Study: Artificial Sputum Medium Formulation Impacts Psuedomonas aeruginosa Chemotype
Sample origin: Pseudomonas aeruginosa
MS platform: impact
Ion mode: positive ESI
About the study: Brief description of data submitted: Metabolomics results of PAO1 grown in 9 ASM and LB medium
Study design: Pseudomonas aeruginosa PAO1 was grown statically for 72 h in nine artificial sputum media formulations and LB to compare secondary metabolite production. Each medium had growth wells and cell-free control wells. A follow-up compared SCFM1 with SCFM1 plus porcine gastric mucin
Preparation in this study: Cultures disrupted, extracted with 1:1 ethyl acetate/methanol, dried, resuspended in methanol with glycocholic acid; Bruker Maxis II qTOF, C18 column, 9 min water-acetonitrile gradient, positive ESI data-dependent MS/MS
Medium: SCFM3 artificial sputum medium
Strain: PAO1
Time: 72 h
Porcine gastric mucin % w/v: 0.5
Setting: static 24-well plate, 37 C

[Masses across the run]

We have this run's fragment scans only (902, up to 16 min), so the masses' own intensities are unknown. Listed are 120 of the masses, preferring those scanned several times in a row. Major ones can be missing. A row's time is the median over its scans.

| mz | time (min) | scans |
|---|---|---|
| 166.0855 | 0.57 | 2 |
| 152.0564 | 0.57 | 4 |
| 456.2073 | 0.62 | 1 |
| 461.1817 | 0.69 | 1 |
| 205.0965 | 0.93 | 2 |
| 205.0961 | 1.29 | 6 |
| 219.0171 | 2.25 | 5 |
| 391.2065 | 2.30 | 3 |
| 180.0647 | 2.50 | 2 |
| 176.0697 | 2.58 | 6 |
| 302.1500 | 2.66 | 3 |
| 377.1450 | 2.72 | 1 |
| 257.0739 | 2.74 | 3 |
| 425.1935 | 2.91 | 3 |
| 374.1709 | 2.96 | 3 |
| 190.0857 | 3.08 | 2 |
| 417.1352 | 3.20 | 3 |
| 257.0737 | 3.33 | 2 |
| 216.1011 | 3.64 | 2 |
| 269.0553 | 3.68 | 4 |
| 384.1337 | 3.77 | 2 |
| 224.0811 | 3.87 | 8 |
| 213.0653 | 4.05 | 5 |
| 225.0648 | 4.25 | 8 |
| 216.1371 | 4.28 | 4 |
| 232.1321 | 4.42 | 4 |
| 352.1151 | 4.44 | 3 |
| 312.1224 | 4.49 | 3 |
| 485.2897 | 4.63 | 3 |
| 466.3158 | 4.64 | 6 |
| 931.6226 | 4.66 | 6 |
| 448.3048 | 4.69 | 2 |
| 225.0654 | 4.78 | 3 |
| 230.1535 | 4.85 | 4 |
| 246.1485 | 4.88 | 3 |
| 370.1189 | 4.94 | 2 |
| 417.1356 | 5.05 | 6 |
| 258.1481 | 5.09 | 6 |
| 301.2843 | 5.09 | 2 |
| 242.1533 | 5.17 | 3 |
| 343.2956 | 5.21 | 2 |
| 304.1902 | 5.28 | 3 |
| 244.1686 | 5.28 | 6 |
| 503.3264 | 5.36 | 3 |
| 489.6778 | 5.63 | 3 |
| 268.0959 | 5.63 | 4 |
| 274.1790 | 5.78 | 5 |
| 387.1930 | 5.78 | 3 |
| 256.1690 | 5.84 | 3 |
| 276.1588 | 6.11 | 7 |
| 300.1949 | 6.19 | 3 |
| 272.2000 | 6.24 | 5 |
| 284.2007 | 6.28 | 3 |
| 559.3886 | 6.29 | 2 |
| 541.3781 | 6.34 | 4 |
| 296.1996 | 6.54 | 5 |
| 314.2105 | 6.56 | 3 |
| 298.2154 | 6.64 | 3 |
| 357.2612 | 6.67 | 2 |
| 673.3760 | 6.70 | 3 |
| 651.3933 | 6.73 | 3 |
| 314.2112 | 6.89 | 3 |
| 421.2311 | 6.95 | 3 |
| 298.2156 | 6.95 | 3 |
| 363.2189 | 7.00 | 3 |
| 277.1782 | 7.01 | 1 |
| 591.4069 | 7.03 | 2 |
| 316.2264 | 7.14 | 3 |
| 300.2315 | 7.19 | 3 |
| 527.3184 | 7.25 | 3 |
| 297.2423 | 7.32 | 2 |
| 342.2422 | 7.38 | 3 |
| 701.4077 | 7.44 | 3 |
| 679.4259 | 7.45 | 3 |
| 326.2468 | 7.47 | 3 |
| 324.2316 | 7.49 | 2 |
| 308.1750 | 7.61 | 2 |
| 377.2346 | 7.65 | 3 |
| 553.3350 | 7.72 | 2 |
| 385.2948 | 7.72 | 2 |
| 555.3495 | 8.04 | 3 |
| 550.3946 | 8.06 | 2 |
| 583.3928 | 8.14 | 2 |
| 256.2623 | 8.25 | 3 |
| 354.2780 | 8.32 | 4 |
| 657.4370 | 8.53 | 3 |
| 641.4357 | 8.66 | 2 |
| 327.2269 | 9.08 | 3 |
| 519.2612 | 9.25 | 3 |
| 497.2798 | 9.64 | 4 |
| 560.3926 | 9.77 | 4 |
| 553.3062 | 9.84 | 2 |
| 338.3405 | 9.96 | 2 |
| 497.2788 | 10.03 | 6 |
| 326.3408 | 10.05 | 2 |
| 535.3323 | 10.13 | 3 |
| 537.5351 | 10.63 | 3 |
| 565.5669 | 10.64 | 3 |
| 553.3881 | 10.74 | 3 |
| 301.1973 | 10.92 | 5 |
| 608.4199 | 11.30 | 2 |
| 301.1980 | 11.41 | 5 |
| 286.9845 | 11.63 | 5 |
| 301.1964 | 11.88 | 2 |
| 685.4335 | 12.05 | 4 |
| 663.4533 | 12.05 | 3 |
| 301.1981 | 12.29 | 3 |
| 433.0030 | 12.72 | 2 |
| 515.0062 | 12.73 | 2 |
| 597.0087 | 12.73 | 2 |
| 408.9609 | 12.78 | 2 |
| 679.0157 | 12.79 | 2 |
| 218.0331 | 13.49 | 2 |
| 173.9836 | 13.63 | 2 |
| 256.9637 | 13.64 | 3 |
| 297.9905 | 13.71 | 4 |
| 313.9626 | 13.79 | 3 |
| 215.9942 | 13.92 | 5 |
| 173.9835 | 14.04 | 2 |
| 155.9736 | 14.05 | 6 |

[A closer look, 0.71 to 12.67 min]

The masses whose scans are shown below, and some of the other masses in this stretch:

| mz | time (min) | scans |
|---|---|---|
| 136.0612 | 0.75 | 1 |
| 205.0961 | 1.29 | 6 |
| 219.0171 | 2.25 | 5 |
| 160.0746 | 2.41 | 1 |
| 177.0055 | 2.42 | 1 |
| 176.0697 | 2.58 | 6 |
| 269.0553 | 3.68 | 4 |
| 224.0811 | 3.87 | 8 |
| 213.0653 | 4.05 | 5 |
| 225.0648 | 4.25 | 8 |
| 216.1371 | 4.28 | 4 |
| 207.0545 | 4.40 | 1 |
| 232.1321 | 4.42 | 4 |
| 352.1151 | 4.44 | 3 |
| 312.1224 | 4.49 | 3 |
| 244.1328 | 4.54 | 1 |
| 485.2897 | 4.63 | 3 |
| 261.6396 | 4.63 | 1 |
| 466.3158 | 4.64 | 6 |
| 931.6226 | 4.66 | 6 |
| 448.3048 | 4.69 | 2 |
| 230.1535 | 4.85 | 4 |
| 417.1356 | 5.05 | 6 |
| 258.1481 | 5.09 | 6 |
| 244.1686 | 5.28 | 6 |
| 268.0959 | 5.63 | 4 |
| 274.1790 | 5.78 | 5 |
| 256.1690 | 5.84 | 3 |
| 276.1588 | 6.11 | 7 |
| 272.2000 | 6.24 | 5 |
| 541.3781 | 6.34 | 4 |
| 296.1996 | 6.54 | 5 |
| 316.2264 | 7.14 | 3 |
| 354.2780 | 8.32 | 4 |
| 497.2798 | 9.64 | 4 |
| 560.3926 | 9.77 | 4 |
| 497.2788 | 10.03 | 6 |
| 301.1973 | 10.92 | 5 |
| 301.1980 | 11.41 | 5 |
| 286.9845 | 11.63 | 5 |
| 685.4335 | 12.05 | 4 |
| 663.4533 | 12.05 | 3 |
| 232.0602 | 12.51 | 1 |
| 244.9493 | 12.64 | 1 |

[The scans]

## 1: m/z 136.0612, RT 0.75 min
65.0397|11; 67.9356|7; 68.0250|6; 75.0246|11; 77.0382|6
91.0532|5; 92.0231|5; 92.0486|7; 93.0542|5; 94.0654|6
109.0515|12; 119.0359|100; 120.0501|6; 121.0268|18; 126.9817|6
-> Composition C5H6N5+; not identified further. A better scan would help confirm this.

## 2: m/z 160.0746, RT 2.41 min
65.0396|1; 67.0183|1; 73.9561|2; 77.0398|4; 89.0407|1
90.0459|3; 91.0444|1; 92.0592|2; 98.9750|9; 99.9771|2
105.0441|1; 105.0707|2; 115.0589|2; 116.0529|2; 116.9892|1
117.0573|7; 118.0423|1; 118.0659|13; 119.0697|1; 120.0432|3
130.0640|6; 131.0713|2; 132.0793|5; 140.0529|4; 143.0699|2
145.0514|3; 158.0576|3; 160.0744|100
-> Best ion formula, uncertain: C10H10NO+. A better scan would help confirm this.

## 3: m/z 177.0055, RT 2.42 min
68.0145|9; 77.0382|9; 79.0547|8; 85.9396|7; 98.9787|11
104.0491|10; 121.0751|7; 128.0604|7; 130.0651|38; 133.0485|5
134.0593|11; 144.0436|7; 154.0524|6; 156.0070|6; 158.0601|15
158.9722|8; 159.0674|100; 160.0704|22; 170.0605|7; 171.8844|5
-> Formula: undetermined. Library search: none.

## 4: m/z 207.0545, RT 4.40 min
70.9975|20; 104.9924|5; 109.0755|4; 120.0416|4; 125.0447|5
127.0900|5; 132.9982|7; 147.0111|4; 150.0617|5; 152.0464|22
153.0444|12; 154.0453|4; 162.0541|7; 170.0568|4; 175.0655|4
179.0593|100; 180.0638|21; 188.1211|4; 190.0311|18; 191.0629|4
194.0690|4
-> Composition C13H7N2O+; not identified further. A better scan would help confirm this. Confidence 0.98.
Fragment ions:
  179.0593: C12H7N2+ (loss of CO)

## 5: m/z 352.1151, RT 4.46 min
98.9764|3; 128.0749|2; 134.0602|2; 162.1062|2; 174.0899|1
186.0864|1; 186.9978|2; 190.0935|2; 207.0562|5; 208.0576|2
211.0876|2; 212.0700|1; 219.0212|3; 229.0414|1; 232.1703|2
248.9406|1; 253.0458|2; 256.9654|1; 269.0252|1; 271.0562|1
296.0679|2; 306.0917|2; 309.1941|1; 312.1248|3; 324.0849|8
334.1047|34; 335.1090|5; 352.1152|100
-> Composition C18H19NNaO5+; not identified further. A better scan would help confirm this. Confidence 0.90.
Fragment ions:
  352.1152: C18H19NNaO5+ (precursor)
  334.1047: C18H17NNaO4+ (loss of H2O)
  253.0458: C13H10NaO4+ (loss of C5H9NO)
  208.0576: C8H11NNaO4+ (loss of C10H8O)
  134.0602: C8H8NO+

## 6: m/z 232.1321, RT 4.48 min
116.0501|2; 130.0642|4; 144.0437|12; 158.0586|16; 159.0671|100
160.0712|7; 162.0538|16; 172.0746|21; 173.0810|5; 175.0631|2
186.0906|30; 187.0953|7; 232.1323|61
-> Tentatively 1-hydroxy-2-pentylquinolin-4-one, CCCCCc1cc(=O)c2ccccc2n1O (C14H17NO2, [M+H]+). Confidence 0.59.
Fragment ions:
  232.1323: C14H18NO2+ (precursor)
  186.0906: C12H12NO+ (loss of C2H6O)
  172.0746: C11H10NO+ (loss of C3H8O)
  162.0538: C9H8NO2+ (loss of C5H10)
  159.0671: C10H9NO+•
  158.0586: C10H8NO+ (loss of C4H10O)
  144.0437: C9H6NO+ (loss of C5H12O)
Possible structures for C14H17NO2 [M+H]+ (probability):
  1-hydroxy-2-pentylquinolin-4-one, CCCCCc1cc(=O)c2ccccc2n1O (0.59)
  not listed (0.41)

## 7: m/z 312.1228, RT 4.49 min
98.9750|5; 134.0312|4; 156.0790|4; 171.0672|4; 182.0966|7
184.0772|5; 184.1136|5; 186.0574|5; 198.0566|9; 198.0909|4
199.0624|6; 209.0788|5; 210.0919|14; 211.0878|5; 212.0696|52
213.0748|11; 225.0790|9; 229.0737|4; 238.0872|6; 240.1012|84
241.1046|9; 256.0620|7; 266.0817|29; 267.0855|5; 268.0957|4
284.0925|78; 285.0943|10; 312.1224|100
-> Composition C18H18NO4+; not identified further. A better scan would help confirm this.

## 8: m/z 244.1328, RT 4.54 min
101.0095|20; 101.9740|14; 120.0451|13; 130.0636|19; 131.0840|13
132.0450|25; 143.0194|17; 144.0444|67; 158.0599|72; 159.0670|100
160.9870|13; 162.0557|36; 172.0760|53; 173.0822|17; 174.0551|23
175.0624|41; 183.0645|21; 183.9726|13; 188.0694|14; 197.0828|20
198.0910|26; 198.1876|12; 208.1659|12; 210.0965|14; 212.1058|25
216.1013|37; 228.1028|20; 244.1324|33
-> Ion C15H18NO2+, likely [M+H]+ of C15H17NO2; structure open. Confidence 0.75. Class: Quinolines and derivatives.
Fragment ions:
  244.1324: C15H18NO2+ (precursor)
  216.1013: C13H14NO2+ (loss of C2H4)
  212.1058: C14H14NO+ (loss of CH4O)
  198.0910: C13H12NO+ (loss of C2H6O)
  197.0828: C13H11NO+•
  188.0694: C11H10NO2+ (loss of C4H8)
  175.0624: C10H9NO2+•
  174.0551: C10H8NO2+ (loss of C5H10)
  172.0760: C11H10NO+ (loss of C4H8O)
  159.0670: C10H9NO+•
  158.0599: C10H8NO+ (loss of C5H10O)
  144.0444: C9H6NO+ (loss of C6H12O)

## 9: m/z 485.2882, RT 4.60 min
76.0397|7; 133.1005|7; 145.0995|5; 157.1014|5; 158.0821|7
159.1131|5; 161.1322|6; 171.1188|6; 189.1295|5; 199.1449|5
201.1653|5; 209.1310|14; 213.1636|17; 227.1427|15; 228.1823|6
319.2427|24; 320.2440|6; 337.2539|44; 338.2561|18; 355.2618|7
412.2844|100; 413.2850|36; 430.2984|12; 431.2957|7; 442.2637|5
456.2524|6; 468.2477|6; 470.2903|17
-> Best ion formula, uncertain: C29H41O6+. This spectrum alone may not be enough to confirm it.

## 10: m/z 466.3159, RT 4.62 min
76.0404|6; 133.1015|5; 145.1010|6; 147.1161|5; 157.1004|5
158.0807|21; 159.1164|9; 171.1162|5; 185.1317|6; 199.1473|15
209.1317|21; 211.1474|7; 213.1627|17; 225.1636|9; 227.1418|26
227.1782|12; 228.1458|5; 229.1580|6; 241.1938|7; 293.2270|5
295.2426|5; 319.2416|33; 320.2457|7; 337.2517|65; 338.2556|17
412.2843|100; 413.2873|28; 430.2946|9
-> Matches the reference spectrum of glycocholic acid. Formula C26H43NO6, ion [M+H]+, structure CC(CCC(O)=NCC(=O)O)C1CCC2C3C(O)CC4CC(O)CCC4(C)C3CC(O)C12C.
Fragment ions:
  430.2946: C26H40NO4+ (loss of 2 H2O)
  412.2843: C26H38NO3+ (loss of 3 H2O)
  337.2517: C24H33O+
  319.2416: C24H31+
  241.1938: C18H25+
  227.1782: C17H23+
  227.1418: C16H19O+
  225.1636: C17H21+
  213.1627: C16H21+
  211.1474: C16H19+
  209.1317: C16H17+
  199.1473: C15H19+
  185.1317: C14H17+
  171.1162: C13H15+
  159.1164: C12H15+
  158.0807: C7H12NO3+ from *C(C)CCC(O)=NCC(=O)O
  157.1004: C12H13+
  147.1161: C11H15+
  145.1010: C11H13+
  133.1015: C10H13+

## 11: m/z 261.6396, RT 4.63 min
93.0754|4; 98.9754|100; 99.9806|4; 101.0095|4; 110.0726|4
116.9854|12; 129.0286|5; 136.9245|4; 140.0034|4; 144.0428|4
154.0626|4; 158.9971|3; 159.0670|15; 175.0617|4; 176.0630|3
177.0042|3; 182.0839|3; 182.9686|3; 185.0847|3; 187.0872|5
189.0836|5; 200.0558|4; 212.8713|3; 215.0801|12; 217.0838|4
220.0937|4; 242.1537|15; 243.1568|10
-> Reads as inorganic or metal-containing ion. A better scan would help confirm this. Confidence 0.78.

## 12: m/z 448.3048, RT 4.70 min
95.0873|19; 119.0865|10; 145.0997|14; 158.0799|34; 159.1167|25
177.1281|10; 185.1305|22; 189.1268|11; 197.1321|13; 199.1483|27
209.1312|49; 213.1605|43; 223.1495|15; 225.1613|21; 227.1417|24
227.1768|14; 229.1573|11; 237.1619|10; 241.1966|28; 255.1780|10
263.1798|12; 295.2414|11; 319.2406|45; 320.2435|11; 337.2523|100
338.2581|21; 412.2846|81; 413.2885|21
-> Elutes with scan 10, and the two masses fit one molecule, C26H43NO6, as [M+H]+ there and [M+H-H2O]+ here. Tentatively glycocholic acid, CC(CCC(=O)NCC(=O)O)C1CCC2C3C(O)CC4CC(O)CCC4(C)C3CC(O)C12C (C26H43NO6, [M+H-H2O]+). Confidence 0.67. Class: Steroids and steroid derivatives.
Fragment ions:
  412.2846: C26H38NO3+ (loss of 2 H2O)
  337.2523: C24H33O+
  319.2406: C24H31+
  295.2414: C22H31+ (loss of C4H11NO5)
  237.1619: C18H21+
  229.1573: C16H21O+
  227.1417: C16H19O+
  209.1312: C16H17+
  199.1483: C15H19+
  197.1321: C15H17+
  189.1268: C13H17O+
  159.1167: C12H15+
  158.0799: C7H12NO3+
  145.0997: C11H13+
Possible structures for C26H43NO6 [M+H-H2O]+ (probability):
  glycocholic acid, CC(CCC(=O)NCC(=O)O)C1CCC2C3C(O)CC4CC(O)CCC4(C)C3CC(O)C12C (0.67)
  CC(CCC(=O)NCC(=O)O)C1CCC2C3(O)CCC4CC(O)CCC4(C)C3CC(O)C12C (0.03)
  not listed (0.30)

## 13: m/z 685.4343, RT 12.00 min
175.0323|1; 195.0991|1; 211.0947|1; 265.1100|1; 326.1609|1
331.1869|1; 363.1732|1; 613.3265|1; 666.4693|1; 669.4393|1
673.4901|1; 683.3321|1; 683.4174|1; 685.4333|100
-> Composition C42H63NaO4P+; not identified further. Another ion of the same compound would help confirm this.

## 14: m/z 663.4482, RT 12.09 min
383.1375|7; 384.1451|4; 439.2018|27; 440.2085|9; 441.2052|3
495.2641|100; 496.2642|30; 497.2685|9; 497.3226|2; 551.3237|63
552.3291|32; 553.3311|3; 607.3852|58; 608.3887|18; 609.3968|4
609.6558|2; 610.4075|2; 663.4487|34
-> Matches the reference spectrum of Tris(2,4-di-tert-butylphenyl)phosphate. Formula C42H63O4P, ion [M+H]+, structure CC(C)(C)c1ccc(OP(=O)(Oc2ccc(C(C)(C)C)cc2C(C)(C)C)Oc2ccc(C(C)(C)C)cc2C(C)(C)C)c(C(C)(C)C)c1.
Fragment ions:
  663.4487: C42H64O4P+ (precursor)
  495.2641: C30H40O4P+ (loss of C12H24)
  439.2018: C26H32O4P+
  383.1375: C22H24O4P+

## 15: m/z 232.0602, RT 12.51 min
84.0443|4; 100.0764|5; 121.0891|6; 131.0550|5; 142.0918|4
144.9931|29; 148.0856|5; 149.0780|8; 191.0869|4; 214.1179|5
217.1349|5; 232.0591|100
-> Tentatively 3[N-Morpholino]propane sulfonic acid, O=S(=O)(O)CCCN1CCOCC1 (C7H15NO4S, [M+Na]+).

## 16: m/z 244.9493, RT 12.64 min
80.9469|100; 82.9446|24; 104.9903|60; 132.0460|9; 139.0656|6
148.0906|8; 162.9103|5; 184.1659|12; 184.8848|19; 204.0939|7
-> Reads as inorganic or metal-containing ion. Confidence 0.80.

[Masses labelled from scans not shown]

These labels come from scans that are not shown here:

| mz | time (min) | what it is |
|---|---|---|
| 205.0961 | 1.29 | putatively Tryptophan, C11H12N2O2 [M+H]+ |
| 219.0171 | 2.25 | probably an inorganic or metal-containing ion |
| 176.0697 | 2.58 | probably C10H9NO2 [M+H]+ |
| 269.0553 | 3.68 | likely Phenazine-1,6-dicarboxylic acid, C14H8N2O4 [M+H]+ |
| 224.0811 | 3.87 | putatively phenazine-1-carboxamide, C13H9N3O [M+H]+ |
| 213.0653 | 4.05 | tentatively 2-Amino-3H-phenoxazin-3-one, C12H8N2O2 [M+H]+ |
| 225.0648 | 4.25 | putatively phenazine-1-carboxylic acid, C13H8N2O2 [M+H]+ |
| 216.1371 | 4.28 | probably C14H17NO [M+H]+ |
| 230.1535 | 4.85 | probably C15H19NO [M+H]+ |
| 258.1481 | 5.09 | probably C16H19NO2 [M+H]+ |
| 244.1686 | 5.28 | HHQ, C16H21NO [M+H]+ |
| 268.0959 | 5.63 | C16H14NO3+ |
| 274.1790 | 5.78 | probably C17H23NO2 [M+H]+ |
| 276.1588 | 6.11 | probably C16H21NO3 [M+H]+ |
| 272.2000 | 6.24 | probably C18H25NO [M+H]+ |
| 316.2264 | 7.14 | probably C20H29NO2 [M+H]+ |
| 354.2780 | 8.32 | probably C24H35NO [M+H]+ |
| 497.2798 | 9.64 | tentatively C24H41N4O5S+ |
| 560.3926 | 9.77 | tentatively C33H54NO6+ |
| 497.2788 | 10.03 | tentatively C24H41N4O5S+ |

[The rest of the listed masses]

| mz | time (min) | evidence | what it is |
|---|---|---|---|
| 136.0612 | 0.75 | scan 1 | probably C5H6N5+ |
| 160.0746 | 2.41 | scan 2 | tentatively C10H10NO+ |
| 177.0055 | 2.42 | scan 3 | not assigned |
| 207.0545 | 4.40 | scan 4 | probably C13H7N2O+ |
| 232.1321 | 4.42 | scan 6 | tentatively 1-hydroxy-2-pentylquinolin-4-one, C14H17NO2 [M+H]+ |
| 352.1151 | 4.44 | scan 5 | probably C18H19NNaO5+ |
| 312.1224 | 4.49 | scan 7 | probably C18H18NO4+ |
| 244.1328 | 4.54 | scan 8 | probably C15H17NO2 [M+H]+ |
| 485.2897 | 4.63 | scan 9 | tentatively C29H41O6+ |
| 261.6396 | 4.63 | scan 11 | probably an inorganic or metal-containing ion |
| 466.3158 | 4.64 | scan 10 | putatively glycocholic acid, C26H43NO6 [M+H]+ |
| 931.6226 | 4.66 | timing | probably [2M+H]+ of the molecule that gives 466.3158 (putatively glycocholic acid) |
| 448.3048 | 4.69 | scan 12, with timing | probably [M+H-H2O]+ of the molecule that gives 466.3158 (putatively glycocholic acid) |
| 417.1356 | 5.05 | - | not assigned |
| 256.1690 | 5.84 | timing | probably [M+H-H2O]+ of the molecule that gives 274.1790 (C17H23NO2) |
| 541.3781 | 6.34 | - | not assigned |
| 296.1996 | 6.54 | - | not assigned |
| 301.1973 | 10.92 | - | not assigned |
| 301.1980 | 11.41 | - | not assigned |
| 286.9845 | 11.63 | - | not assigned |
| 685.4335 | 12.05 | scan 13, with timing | probably [M+Na]+ of the molecule that gives 663.4533 (putatively Tris(2,4-di-tert-butylphenyl)phosphate), usually a lab contaminant |
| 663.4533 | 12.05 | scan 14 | putatively Tris(2,4-di-tert-butylphenyl)phosphate, C42H63O4P [M+H]+, usually a lab contaminant |
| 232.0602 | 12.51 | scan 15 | tentatively 3[N-Morpholino]propane sulfonic acid, C7H15NO4S [M+Na]+, usually a lab contaminant |
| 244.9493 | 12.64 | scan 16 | probably an inorganic or metal-containing ion |

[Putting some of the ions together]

- At 4.64 min, 3 masses probably come from one molecule, putatively glycocholic acid (C26H43NO6): 466.3158 [M+H]+, 448.3048 [M+H-H2O]+ and 931.6226 [2M+H]+.
- At 5.78 min, 2 masses probably come from one molecule, C17H23NO2: 274.1790 [M+H]+ and 256.1690 [M+H-H2O]+.
- At 12.05 min, 2 masses probably come from one molecule, putatively Tris(2,4-di-tert-butylphenyl)phosphate (C42H63O4P), usually a lab contaminant: 663.4533 [M+H]+ and 685.4335 [M+Na]+.